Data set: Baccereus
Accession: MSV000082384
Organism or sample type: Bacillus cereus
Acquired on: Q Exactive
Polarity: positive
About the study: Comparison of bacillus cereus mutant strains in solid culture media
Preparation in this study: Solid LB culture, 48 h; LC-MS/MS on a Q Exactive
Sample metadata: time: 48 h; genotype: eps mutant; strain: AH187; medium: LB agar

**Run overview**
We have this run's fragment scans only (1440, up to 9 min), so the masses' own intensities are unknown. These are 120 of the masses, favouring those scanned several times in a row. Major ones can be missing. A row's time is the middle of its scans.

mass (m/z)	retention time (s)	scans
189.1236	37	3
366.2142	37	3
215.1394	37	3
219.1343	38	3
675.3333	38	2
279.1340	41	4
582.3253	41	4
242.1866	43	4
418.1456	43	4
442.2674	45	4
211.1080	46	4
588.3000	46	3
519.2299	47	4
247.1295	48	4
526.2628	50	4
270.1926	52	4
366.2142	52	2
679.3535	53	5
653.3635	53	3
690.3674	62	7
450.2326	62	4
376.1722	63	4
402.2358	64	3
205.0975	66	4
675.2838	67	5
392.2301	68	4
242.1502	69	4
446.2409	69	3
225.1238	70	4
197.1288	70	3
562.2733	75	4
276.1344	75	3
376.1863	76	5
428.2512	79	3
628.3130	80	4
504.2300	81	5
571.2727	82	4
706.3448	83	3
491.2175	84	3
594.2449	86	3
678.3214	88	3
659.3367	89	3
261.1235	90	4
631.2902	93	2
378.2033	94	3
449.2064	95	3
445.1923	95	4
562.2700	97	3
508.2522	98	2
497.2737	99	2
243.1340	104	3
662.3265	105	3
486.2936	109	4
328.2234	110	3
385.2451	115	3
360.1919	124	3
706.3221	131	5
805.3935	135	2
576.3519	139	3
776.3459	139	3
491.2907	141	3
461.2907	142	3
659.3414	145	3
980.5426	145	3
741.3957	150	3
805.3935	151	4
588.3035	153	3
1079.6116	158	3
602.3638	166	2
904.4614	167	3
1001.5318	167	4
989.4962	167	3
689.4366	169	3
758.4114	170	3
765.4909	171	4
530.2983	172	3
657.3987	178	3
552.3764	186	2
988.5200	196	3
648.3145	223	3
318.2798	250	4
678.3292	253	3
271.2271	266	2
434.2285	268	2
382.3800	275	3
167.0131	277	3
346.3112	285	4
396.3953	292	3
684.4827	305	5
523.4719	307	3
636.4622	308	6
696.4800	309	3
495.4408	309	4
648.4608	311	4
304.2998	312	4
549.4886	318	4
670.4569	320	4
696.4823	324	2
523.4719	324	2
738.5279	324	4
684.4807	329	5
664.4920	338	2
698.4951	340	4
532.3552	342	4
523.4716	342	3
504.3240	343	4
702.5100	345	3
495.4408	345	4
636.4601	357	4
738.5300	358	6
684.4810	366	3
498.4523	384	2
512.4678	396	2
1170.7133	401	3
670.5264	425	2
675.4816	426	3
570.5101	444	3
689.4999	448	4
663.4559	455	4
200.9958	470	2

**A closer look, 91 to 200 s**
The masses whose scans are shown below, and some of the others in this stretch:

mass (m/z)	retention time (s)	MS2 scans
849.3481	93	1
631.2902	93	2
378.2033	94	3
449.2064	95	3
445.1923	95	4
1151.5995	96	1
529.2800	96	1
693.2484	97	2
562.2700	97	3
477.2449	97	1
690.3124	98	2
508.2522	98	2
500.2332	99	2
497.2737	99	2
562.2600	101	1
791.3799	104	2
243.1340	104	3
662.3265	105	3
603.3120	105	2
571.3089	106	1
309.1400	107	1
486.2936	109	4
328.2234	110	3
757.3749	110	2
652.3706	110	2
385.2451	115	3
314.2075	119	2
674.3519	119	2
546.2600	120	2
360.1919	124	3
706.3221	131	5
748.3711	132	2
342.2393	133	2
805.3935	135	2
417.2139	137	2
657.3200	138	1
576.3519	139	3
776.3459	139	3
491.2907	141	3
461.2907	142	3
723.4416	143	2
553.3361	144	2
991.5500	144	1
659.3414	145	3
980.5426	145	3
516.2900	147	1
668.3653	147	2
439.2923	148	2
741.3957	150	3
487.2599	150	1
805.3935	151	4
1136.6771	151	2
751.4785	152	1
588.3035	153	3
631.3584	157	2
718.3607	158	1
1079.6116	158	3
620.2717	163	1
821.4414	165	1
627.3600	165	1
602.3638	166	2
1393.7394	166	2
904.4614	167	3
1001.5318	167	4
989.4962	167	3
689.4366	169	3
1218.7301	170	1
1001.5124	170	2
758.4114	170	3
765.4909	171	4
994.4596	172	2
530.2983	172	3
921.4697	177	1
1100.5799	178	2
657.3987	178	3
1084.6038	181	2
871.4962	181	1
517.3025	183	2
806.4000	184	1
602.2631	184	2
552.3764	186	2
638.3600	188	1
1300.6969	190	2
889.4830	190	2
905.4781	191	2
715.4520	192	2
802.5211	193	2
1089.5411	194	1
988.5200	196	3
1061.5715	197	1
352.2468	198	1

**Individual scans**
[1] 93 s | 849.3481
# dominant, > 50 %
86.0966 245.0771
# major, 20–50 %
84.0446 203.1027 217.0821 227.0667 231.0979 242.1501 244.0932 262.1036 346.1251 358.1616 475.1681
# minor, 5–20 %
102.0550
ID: C33H53N8O18+; most likely C33H52N8O18 as [M+H]+. No structure assigned.
Annotated peaks:
- 84.0446 C4H6NO+
- 86.0966 C5H12N+
- 102.0550 C4H8NO2+
- 203.1027 C8H15N2O4+
- 217.0821 C8H13N2O5+
- 227.0667 C9H11N2O5+
- 231.0979 C9H15N2O5+
- 242.1501 C11H20N3O3+
- 244.0932 C9H14N3O5+
- 245.0771 C9H13N2O6+
- 262.1036 C9H16N3O6+

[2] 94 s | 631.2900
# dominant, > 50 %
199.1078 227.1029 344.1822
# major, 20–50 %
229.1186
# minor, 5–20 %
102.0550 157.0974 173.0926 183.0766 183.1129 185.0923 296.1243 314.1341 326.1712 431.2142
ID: Low-mass fragments fit 173.0926 C7H13N2O3+, 157.0974 C7H13N2O2+, 102.0550 C4H8NO2+.

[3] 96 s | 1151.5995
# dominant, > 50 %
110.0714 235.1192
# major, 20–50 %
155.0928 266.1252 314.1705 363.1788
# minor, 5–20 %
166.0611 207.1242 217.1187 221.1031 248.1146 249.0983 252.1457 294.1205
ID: Low-mass fragments fit 155.0928 C6H11N4O+, 110.0714 C5H8N3+. Possible markers: 110.0714 (histidine immonium).

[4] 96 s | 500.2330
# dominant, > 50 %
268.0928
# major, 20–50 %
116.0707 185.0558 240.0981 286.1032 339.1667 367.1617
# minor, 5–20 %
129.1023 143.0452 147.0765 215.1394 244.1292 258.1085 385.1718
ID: Low-mass fragments fit 147.0765 C5H11N2O3+, 143.0452 C5H7N2O3+, 129.1023 C6H13N2O+, 116.0707 C5H10NO2+. Ranked ion formulas (unconfirmed): C25H34N5O4S+ 0.13.

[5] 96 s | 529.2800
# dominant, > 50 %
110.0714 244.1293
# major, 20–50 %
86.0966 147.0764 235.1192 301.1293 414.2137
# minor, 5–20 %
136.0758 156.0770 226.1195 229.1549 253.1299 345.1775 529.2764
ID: Low-mass fragments fit 156.0770 C6H10N3O2+, 147.0764 C5H11N2O3+, 136.0758 C8H10NO+, 110.0714 C5H8N3+, 86.0966 C5H12N+. Possible markers: 136.0758 (tyrosine immonium), 110.0714 (histidine immonium), 86.0966 (leucine or isoleucine immonium).

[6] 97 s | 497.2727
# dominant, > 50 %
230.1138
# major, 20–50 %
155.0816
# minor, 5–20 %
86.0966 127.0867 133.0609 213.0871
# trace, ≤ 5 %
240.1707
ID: Tentatively CCC(C)C(NC(=O)C1CCCN1C(=O)CN)C(=O)N1CCCC1C(=O)NC(CC(N)=O)C(=O)O or a related isomer (C22H36N6O7, [M+H]+). Likely class: Polypeptides.
Annotated peaks:
- 86.0966 C5H12N+
- 127.0867 C6H11N2O+
- 133.0609 C4H9N2O3+
- 155.0816 C7H11N2O2+
- 213.0871 C9H13N2O4+
- 230.1138 C9H16N3O4+

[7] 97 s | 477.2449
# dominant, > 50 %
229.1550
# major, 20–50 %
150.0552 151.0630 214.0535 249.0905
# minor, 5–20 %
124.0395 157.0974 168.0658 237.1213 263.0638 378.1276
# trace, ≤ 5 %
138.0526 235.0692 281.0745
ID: Low-mass fragments fit 168.0658 C8H10NO3+, 157.0974 C7H13N2O2+, 124.0395 C6H6NO2+.

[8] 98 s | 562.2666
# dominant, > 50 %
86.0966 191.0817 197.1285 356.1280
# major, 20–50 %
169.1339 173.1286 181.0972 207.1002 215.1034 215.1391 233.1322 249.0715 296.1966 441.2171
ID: Low-mass fragments fit 173.1286 C8H17N2O2+, 169.1339 C9H17N2O+, 86.0966 C5H12N+. Possible markers: 86.0966 (leucine or isoleucine immonium). Ranked ion formulas (unconfirmed): C30H36N5O6+ 0.15.

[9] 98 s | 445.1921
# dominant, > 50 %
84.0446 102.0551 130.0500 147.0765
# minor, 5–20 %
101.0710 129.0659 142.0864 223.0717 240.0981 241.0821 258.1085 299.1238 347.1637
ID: Probably not a sample metabolite as such: magnesium adduct ion, MgC16H36NO9Cl+.

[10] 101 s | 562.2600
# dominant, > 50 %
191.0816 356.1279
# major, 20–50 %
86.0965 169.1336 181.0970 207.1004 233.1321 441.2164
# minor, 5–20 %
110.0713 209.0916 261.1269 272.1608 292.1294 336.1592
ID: Low-mass fragments fit 169.1336 C9H17N2O+, 110.0713 C5H8N3+, 86.0965 C5H12N+. Possible markers: 86.0965 (leucine or isoleucine immonium).

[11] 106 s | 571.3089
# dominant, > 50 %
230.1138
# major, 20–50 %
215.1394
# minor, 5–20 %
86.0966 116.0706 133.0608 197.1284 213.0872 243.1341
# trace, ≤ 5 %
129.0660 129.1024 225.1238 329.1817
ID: Tentatively CCC(C)C(NC(=O)C(N)CCC(=O)O)C(=O)NC(C(=O)N1CCCC1C(=O)NC(CC(N)=O)C(=O)O)C(C)C or a related isomer (C25H42N6O9, [M+H]+). Likely class: Polypeptides.
Candidates for C25H42N6O9 [M+H]+, with the chance of each:
- 28% CCC(C)C(NC(=O)C(N)CCC(=O)O)C(=O)NC(C(=O)N1CCCC1C(=O)NC(CC(N)=O)C(=O)O)C(C)C
- 72% none of these
Annotated peaks:
- 86.0966 C5H12N+
- 116.0706 C5H10NO2+
- 133.0608 C4H9N2O3+
- 197.1284 C10H17N2O2+
- 213.0872 C9H13N2O4+
- 215.1394 C10H19N2O3+
- 230.1138 C9H16N3O4+
- 243.1341 C11H19N2O4+

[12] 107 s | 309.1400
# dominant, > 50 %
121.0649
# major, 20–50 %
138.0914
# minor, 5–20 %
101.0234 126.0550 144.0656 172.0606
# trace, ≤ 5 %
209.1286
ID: Ranked ion formulas (unconfirmed): C10H21N4O7+ 0.77. The first would be C10H20N4O7 as [M+H]+. If C10H21N4O7+: assigned product ions: 172.0606 C7H10NO4+, 144.0656 C6H10NO3+, 138.0914 C8H12NO+, 126.0550 C6H8NO2+, 121.0649 C8H9O+, 101.0234 C4H5O3+.

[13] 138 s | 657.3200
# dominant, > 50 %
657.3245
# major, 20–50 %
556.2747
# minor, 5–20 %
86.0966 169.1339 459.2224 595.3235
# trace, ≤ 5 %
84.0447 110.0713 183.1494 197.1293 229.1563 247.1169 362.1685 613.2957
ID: C30H46N6NaO9+; most likely C30H46N6O9 as [M+Na]+. No structure assigned.
Candidates for C30H46N6O9 [M+Na]+, with the chance of each:
- 7% CCC(C)C(NC(=O)C1CCCN1C(=O)C1CCC(=O)N1)C(=O)N1CCCC1C(=O)N1CCCC1C(=O)NC(C(=O)O)C(C)O (in silico)
- 5% CC(C)CC(NC(=O)C1CCCN1C(=O)C1CCC(=O)N1)C(=O)N1CCCC1C(=O)N1CCCC1C(=O)NC(C(=O)O)C(C)O (in silico)
- 88% none of these
Annotated peaks:
- 84.0447 C4H6NO+
- 86.0966 C5H12N+
- 110.0713 C5H8N3+
- 169.1339 C9H17N2O+
- 183.1494 C10H19N2O+
- 229.1563 C14H22NaO+
- 556.2747 C26H39N5NaO7+ (C4H7NO2 lost)
- 595.3235 C29H44N6NaO6+ (CH2O3 lost)
- 613.2957 C28H42N6NaO8+ (C2H4O lost)
- 657.3245 C30H46N6NaO9+ (precursor)

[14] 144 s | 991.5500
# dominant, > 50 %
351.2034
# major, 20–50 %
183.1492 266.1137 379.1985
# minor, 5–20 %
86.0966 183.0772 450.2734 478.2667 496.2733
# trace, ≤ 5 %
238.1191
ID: Tentative composition C46H75N10O14+.
Candidates for C23H37N5O7 [2M+H]+, with the chance of each:
- 10% CCC(C)C(NC(=O)C1CCCN1C(=O)CNC(=O)C1CCC(=O)N1)C(=O)NC(C(=O)O)C(C)C (in silico)
- 90% none of these
Annotated peaks:
- 86.0966 C5H12N+
- 183.0772 C8H11N2O3+
- 183.1492 C10H19N2O+
- 266.1137 C12H16N3O4+
- 450.2734 C23H32N9O+

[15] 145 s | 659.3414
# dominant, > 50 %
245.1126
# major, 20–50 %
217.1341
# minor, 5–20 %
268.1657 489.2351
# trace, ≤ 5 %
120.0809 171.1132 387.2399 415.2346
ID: Likely CC(NC(=O)C(N)C(C)C)C(=O)N1CCCC1C(=O)NC(Cc1ccccc1)C(=O)N1CCCC1C(=O)NC(CCC(=O)O)C(=O)O or a close isomer (C32H46N6O9, [M+H]+). Likely class: Carboxylic acids and derivatives.
Annotated peaks:
- 120.0809 C8H10N+
- 217.1341 C13H17N2O+
- 245.1126 C10H17N2O5+
- 268.1657 C13H22N3O3+
- 387.2399 C21H31N4O3+
- 489.2351 C24H33N4O7+ (C8H14N2O2 lost)

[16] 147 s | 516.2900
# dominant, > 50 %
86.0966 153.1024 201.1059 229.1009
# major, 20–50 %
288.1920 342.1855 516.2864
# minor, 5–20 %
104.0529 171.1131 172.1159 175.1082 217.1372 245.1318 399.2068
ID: Ranked ion formulas (unconfirmed): C28H42N3O4S+ 0.72. The first would be C28H41N3O4S as [M+H]+. If C28H42N3O4S+: assigned product ions: 342.1855 C16H28N3O3S+, 288.1920 C13H26N3O4+, 217.1372 C10H21N2OS+, 201.1059 C9H17N2OS+, 175.1082 C7H15N2O3+, 172.1159 C9H18NS+, 171.1131 C8H15N2O2+, 153.1024 C8H13N2O+, 104.0529 C4H10NS+, 86.0966 C5H12N+.

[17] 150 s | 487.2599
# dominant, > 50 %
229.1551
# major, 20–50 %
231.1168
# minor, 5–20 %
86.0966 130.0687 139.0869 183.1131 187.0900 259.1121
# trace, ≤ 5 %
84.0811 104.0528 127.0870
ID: Tentative composition C22H39N4O6S+.
Annotated peaks:
- 84.0811 C5H10N+
- 86.0966 C5H12N+
- 104.0528 C4H10NS+
- 130.0687 C6H12NS+
- 139.0869 C7H11N2O+
- 183.1131 C9H15N2O2+
- 187.0900 C8H15N2OS+
- 229.1551 C11H21N2O3+

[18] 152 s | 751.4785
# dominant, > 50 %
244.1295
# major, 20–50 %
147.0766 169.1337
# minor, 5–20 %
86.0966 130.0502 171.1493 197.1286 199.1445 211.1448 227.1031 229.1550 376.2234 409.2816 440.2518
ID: Low-mass fragments fit 171.1493 C9H19N2O+, 169.1337 C9H17N2O+, 147.0766 C5H11N2O3+, 130.0502 C5H8NO3+, 86.0966 C5H12N+.

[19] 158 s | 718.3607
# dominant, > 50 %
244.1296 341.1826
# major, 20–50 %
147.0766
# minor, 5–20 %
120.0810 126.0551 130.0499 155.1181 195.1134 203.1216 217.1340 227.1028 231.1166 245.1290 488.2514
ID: Tentatively CSCCC(NC(=O)C(N)C(C)C)C(=O)NC(Cc1ccccc1)C(=O)N1CCCC1C(=O)N1CCCC1C(=O)NC(CCC(N)=O)C(=O)O or a related isomer (C34H51N7O8S, [M+H]+). Likely class: Polypeptides.
Annotated peaks:
- 120.0810 C8H10N+
- 126.0551 C6H8NO2+
- 130.0499 C5H8NO3+
- 147.0766 C5H11N2O3+
- 155.1181 C8H15N2O+
- 195.1134 C10H15N2O2+
- 203.1216 C9H19N2OS+
- 217.1340 C13H17N2O+
- 227.1028 C10H15N2O4+
- 244.1296 C10H18N3O4+
- 245.1290 C14H17N2O2+
- 341.1826 C15H25N4O5+

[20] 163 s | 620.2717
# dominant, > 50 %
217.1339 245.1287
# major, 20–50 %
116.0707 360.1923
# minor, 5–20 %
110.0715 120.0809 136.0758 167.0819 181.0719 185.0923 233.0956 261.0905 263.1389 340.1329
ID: Low-mass fragments fit 167.0819 C8H11N2O2+, 136.0758 C8H10NO+, 120.0809 C8H10N+, 116.0707 C5H10NO2+, 110.0715 C5H8N3+.

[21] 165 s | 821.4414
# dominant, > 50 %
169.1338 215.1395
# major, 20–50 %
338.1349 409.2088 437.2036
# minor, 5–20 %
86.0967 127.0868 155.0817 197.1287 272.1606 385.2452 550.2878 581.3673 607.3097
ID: C38H61N8O12+; most likely C38H60N8O12 as [M+H]+. No structure assigned.
Candidates for C38H60N8O12 [M+H]+, with the chance of each:
- 20% CC(C)CC(NC(=O)C(NC(=O)C1CCCN1C(=O)C(CCC(=O)O)NC(=O)C1CCC(=O)N1)C(C)C)C(=O)NCC(=O)N1CCCC1C(=O)NC(C(=O)O)C(C)C (in silico)
- 80% none of these
Annotated peaks:
- 86.0967 C5H12N+
- 127.0868 C6H11N2O+
- 155.0817 C7H11N2O2+
- 169.1338 C9H17N2O+
- 197.1287 C10H17N2O2+
- 215.1395 C10H19N2O3+
- 272.1606 C12H22N3O4+
- 338.1349 C15H20N3O6+

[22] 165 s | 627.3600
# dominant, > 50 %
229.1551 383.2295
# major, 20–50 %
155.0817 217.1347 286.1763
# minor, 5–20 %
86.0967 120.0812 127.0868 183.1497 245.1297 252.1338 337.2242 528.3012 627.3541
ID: Low-mass fragments fit 155.0817 C7H11N2O2+, 127.0868 C6H11N2O+, 120.0812 C8H10N+, 86.0967 C5H12N+.

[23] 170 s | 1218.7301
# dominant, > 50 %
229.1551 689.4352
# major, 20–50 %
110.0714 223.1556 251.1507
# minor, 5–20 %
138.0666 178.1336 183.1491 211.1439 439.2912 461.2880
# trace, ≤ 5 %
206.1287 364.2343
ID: Low-mass fragments fit 138.0666 C6H8N3O+, 110.0714 C5H8N3+. Possible markers: 110.0714 (histidine immonium).

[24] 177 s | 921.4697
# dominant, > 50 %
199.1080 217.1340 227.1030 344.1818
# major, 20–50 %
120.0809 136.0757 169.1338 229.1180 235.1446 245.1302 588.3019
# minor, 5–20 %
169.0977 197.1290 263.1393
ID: Low-mass fragments fit 169.1338 C9H17N2O+, 169.0977 C8H13N2O2+, 136.0757 C8H10NO+, 120.0809 C8H10N+. Possible markers: 136.0757 (tyrosine immonium), 120.0809 (phenylalanine immonium).

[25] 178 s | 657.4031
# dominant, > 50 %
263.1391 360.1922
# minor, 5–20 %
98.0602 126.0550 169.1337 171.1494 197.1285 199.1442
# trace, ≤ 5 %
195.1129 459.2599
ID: Low-mass fragments fit 171.1494 C9H19N2O+, 169.1337 C9H17N2O+, 126.0550 C6H8NO2+, 98.0602 C5H8NO+.

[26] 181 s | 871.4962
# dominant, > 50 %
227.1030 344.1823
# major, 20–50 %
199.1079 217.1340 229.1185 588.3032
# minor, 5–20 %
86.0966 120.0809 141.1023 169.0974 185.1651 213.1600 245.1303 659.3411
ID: C43H67N8O11+; most likely C43H66N8O11 as [M+H]+. No structure assigned.
Annotated peaks:
- 86.0966 C5H12N+
- 120.0809 C8H10N+
- 141.1023 C7H13N2O+
- 169.0974 C8H13N2O2+
- 185.1651 C10H21N2O+
- 199.1079 C9H15N2O3+
- 213.1600 C11H21N2O2+
- 217.1340 C13H17N2O+
- 227.1030 C10H15N2O4+
- 229.1185 C10H17N2O4+
- 588.3032 C29H42N5O8+

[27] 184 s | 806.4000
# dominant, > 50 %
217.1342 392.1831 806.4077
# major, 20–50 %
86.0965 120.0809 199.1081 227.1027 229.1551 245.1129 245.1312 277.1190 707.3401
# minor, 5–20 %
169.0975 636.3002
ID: Low-mass fragments fit 169.0975 C8H13N2O2+, 120.0809 C8H10N+, 86.0965 C5H12N+. Possible markers: 120.0809 (phenylalanine immonium), 86.0965 (leucine or isoleucine immonium).

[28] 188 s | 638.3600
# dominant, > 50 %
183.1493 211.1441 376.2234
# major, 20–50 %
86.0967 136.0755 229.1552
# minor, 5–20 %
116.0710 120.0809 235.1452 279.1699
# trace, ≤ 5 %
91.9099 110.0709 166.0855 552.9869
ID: Low-mass fragments fit 136.0755 C8H10NO+, 120.0809 C8H10N+, 116.0710 C5H10NO2+, 86.0967 C5H12N+. Possible markers: 136.0755 (tyrosine immonium), 86.0967 (leucine or isoleucine immonium). Ranked ion formulas (unconfirmed): C39H48N3O5+ 0.15.

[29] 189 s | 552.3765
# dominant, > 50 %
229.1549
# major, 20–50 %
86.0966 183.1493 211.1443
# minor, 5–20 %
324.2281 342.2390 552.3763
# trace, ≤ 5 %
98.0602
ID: C28H50N5O6+; most likely C28H49N5O6 as [M+H]+. No structure assigned. Likely class: Carboxylic acids and derivatives.
Candidates for C28H49N5O6 [M+H]+, with the chance of each:
- 33% CC(C)CC(N)C(=O)N1CCCC1C(=O)NC(CC(C)C)C(=O)N1CCCC1C(=O)NC(CC(C)C)C(=O)O
- 10% CCC(C)C(N)C(=O)N1CCCC1C(=O)NC(C(=O)N1CCCC1C(=O)NC(C(=O)O)C(C)CC)C(C)CC (in silico)
- 57% none of these
Annotated peaks:
- 86.0966 C5H12N+
- 183.1493 C10H19N2O+
- 211.1443 C11H19N2O2+
- 229.1549 C11H21N2O3+
- 324.2281 C17H30N3O3+
- 342.2390 C17H32N3O4+
- 552.3763 C28H50N5O6+ (precursor)

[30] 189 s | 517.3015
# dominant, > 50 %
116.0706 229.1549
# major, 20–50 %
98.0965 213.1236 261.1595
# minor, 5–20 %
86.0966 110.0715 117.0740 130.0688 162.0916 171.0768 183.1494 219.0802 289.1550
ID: Low-mass fragments fit 171.0768 C7H11N2O3+, 116.0706 C5H10NO2+, 110.0715 C5H8N3+, 98.0965 C6H12N+, 86.0966 C5H12N+. Possible markers: 110.0715 (histidine immonium).

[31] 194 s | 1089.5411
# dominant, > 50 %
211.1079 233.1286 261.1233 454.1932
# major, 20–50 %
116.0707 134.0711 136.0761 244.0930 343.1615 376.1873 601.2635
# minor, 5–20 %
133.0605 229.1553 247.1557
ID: Low-mass fragments fit 136.0761 C8H10NO+, 134.0711 C7H8N3+, 116.0707 C5H10NO2+. Possible markers: 136.0761 (tyrosine immonium).

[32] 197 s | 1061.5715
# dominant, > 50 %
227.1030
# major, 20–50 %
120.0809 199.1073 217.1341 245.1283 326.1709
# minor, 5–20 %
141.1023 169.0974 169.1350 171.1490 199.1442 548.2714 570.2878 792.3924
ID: Low-mass fragments fit 169.0974 C8H13N2O2+, 141.1023 C7H13N2O+, 120.0809 C8H10N+. Possible markers: 120.0809 (phenylalanine immonium).

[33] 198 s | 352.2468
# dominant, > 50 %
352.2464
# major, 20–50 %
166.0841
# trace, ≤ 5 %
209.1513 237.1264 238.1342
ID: Tentative composition C18H35NNaO4+.
Annotated peaks:
- 166.0841 C7H13NNaO2+ (C11H22O2 lost)
- 209.1513 C11H22NaO2+ (C7H13NO2 lost)
- 352.2464 C18H35NNaO4+ (precursor)

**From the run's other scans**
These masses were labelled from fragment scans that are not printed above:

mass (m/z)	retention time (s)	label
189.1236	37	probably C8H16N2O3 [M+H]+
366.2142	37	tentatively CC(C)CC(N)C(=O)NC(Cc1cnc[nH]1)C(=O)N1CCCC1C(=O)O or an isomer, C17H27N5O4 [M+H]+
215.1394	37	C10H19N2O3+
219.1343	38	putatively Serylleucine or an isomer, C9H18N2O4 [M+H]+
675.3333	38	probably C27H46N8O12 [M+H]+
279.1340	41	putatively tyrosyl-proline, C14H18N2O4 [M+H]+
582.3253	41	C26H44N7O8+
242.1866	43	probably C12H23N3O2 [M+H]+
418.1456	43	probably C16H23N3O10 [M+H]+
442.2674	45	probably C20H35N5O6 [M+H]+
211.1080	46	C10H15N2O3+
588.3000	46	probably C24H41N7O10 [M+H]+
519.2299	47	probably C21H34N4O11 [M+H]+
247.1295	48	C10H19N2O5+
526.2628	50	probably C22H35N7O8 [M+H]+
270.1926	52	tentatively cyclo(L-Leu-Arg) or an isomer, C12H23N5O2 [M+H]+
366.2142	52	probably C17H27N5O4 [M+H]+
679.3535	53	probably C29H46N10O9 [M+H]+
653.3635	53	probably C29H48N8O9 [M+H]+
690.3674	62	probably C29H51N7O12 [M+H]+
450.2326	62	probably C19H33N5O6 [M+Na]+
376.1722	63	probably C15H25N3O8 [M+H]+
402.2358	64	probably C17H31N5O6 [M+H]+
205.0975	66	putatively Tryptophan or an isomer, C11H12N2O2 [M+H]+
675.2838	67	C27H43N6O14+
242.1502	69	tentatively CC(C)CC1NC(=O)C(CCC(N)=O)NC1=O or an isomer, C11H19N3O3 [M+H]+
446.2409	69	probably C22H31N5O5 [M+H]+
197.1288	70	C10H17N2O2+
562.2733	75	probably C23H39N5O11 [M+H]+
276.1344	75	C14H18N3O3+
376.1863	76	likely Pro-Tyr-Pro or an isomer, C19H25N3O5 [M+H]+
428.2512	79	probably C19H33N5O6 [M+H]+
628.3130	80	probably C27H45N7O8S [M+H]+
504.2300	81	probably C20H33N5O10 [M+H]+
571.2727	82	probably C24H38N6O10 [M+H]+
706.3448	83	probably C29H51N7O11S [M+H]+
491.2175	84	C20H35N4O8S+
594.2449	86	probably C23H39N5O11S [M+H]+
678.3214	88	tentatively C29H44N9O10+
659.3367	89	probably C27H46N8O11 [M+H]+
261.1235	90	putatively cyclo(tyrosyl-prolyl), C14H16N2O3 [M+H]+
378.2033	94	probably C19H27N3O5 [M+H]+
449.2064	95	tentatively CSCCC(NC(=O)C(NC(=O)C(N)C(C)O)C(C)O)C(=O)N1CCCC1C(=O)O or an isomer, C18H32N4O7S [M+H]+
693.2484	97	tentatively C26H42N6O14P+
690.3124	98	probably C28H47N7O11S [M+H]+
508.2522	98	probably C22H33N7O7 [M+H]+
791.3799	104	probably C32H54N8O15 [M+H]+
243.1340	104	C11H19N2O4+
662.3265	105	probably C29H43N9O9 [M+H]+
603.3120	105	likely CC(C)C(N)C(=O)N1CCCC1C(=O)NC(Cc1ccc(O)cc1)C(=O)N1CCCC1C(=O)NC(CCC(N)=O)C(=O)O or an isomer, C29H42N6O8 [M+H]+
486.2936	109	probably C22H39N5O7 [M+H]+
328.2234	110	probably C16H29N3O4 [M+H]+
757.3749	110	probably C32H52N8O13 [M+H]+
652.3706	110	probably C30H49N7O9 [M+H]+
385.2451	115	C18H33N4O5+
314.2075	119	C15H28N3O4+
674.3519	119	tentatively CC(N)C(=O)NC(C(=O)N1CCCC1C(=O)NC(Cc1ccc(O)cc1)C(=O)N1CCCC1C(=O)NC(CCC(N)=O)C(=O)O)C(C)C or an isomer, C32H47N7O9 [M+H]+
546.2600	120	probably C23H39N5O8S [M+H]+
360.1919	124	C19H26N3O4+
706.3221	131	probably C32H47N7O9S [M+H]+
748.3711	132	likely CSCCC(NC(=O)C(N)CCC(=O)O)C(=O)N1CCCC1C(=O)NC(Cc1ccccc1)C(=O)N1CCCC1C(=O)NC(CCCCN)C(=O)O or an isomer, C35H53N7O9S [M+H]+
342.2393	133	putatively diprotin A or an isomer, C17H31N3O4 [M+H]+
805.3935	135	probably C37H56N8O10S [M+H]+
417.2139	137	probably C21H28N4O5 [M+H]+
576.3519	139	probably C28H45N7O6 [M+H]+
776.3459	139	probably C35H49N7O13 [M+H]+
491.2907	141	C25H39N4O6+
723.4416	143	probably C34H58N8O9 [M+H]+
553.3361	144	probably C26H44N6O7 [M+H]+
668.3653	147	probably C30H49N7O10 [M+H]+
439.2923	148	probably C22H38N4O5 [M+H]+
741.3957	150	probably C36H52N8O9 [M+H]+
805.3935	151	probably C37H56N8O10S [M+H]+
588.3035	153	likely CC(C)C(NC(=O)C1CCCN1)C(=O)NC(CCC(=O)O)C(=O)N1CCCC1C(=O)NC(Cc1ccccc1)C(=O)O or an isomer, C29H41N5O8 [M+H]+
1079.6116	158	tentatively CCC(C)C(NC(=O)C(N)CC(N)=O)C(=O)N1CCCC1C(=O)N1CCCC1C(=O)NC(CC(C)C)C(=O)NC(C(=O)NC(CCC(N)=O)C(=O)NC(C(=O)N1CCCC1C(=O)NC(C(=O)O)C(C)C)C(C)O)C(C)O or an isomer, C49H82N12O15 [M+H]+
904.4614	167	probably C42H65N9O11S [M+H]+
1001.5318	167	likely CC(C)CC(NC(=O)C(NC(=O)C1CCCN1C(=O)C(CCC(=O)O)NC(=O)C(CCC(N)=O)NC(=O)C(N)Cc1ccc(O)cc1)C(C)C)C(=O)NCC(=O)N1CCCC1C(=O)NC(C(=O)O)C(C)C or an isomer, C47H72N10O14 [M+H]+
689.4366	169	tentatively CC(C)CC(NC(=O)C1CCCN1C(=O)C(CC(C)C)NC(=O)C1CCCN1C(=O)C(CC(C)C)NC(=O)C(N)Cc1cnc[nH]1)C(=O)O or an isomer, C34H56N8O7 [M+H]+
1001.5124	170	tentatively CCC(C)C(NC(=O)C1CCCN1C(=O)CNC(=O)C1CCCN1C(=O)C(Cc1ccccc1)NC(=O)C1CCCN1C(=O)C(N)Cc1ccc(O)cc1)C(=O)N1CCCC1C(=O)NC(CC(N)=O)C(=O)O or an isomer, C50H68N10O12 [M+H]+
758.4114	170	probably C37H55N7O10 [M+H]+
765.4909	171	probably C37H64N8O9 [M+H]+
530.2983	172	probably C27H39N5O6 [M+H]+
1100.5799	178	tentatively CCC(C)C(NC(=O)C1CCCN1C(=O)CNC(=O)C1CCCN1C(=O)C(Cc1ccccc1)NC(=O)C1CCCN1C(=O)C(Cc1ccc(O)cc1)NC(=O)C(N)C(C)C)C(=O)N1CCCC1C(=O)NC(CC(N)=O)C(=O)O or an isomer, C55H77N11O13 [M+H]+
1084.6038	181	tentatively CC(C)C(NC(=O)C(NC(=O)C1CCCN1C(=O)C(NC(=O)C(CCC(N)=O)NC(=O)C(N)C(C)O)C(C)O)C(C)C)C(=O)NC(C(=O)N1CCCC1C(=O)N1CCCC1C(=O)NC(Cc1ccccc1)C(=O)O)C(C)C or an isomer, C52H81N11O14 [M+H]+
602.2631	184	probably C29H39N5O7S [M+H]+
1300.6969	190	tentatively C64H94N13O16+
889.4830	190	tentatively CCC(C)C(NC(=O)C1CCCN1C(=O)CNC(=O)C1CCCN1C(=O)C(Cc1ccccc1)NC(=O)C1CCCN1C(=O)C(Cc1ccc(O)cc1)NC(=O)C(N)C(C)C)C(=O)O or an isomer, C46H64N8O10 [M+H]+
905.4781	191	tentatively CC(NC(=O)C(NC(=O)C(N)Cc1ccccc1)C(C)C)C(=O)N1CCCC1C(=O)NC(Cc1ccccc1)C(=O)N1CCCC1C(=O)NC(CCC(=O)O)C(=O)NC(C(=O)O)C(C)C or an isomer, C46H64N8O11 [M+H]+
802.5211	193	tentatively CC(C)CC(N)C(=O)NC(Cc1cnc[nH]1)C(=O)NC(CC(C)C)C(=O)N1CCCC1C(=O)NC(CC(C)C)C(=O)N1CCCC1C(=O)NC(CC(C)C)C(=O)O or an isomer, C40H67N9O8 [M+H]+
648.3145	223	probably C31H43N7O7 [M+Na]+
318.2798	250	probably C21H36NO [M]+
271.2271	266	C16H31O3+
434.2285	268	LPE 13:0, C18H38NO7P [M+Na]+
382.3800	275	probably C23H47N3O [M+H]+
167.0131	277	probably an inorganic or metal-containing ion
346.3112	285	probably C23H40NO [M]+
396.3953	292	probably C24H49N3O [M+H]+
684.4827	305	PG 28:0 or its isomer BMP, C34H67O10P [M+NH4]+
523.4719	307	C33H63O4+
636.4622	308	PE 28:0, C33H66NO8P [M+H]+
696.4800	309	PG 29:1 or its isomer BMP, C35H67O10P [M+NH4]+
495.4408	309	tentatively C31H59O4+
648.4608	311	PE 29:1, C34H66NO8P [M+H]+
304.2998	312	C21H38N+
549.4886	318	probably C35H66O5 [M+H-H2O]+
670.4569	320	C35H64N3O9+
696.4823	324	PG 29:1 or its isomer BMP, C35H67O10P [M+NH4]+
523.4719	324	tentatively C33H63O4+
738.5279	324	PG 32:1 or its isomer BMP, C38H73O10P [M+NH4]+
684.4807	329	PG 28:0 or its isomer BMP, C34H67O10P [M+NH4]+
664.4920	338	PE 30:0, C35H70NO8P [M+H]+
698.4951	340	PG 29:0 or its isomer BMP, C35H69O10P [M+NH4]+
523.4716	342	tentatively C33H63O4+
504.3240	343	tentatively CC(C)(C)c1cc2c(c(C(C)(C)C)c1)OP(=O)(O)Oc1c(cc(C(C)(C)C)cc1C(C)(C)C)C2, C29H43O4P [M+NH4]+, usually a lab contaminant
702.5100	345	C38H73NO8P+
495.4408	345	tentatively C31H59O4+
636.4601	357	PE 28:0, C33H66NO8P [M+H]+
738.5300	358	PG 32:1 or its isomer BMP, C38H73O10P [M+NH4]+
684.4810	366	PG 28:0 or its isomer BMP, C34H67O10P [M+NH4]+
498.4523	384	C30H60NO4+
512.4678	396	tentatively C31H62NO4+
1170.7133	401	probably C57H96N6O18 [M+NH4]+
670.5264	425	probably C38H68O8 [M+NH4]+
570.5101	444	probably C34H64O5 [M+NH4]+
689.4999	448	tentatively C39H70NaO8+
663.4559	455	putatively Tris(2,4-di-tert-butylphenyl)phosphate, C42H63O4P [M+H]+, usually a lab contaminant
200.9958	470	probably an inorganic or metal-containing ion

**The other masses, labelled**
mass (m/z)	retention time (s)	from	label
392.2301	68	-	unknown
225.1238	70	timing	probably [M+H-NH3]+ of the molecule that gives 242.1502 (tentatively CC(C)CC1NC(=O)C(CCC(N)=O)NC1=O or an isomer)
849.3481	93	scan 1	probably C33H52N8O18 [M+H]+
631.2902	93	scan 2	unknown
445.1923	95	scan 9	probably a magnesium adduct ion
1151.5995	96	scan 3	unknown
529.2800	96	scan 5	unknown
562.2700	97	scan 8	unknown
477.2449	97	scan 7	unknown
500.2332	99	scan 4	unknown
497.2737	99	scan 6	tentatively CCC(C)C(NC(=O)C1CCCN1C(=O)CN)C(=O)N1CCCC1C(=O)NC(CC(N)=O)C(=O)O or an isomer, C22H36N6O7 [M+H]+
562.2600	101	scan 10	unknown
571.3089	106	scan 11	tentatively CCC(C)C(NC(=O)C(N)CCC(=O)O)C(=O)NC(C(=O)N1CCCC1C(=O)NC(CC(N)=O)C(=O)O)C(C)C or an isomer, C25H42N6O9 [M+H]+
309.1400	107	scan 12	unknown
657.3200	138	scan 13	probably C30H46N6O9 [M+Na]+
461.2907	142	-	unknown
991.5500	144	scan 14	tentatively C46H75N10O14+
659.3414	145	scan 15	likely CC(NC(=O)C(N)C(C)C)C(=O)N1CCCC1C(=O)NC(Cc1ccccc1)C(=O)N1CCCC1C(=O)NC(CCC(=O)O)C(=O)O or an isomer, C32H46N6O9 [M+H]+
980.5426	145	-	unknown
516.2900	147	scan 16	unknown
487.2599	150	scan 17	tentatively C22H39N4O6S+
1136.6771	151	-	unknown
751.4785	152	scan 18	unknown
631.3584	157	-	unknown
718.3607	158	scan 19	tentatively CSCCC(NC(=O)C(N)C(C)C)C(=O)NC(Cc1ccccc1)C(=O)N1CCCC1C(=O)N1CCCC1C(=O)NC(CCC(N)=O)C(=O)O or an isomer, C34H51N7O8S [M+H]+
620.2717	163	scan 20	unknown
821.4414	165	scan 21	probably C38H60N8O12 [M+H]+
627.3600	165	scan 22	unknown
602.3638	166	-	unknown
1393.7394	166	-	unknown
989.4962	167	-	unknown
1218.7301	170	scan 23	unknown
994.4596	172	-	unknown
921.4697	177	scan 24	unknown
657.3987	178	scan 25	unknown
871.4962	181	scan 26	probably C43H66N8O11 [M+H]+
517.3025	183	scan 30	unknown
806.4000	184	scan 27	unknown
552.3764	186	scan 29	probably C28H49N5O6 [M+H]+
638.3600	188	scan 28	unknown
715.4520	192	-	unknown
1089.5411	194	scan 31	unknown
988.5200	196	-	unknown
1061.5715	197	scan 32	unknown
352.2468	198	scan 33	tentatively C18H35NNaO4+
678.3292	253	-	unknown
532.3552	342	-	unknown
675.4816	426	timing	probably [M+Na]+ of the molecule that gives 670.5264 (C38H68O8)

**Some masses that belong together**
- At 69 s, 2 masses probably come from one molecule, tentatively CC(C)CC1NC(=O)C(CCC(N)=O)NC1=O or an isomer (C11H19N3O3): 242.1502 [M+H]+ and 225.1238 [M+H-NH3]+.
- At 425 s, 2 masses probably come from one molecule, C38H68O8: 670.5264 [M+NH4]+ and 675.4816 [M+Na]+.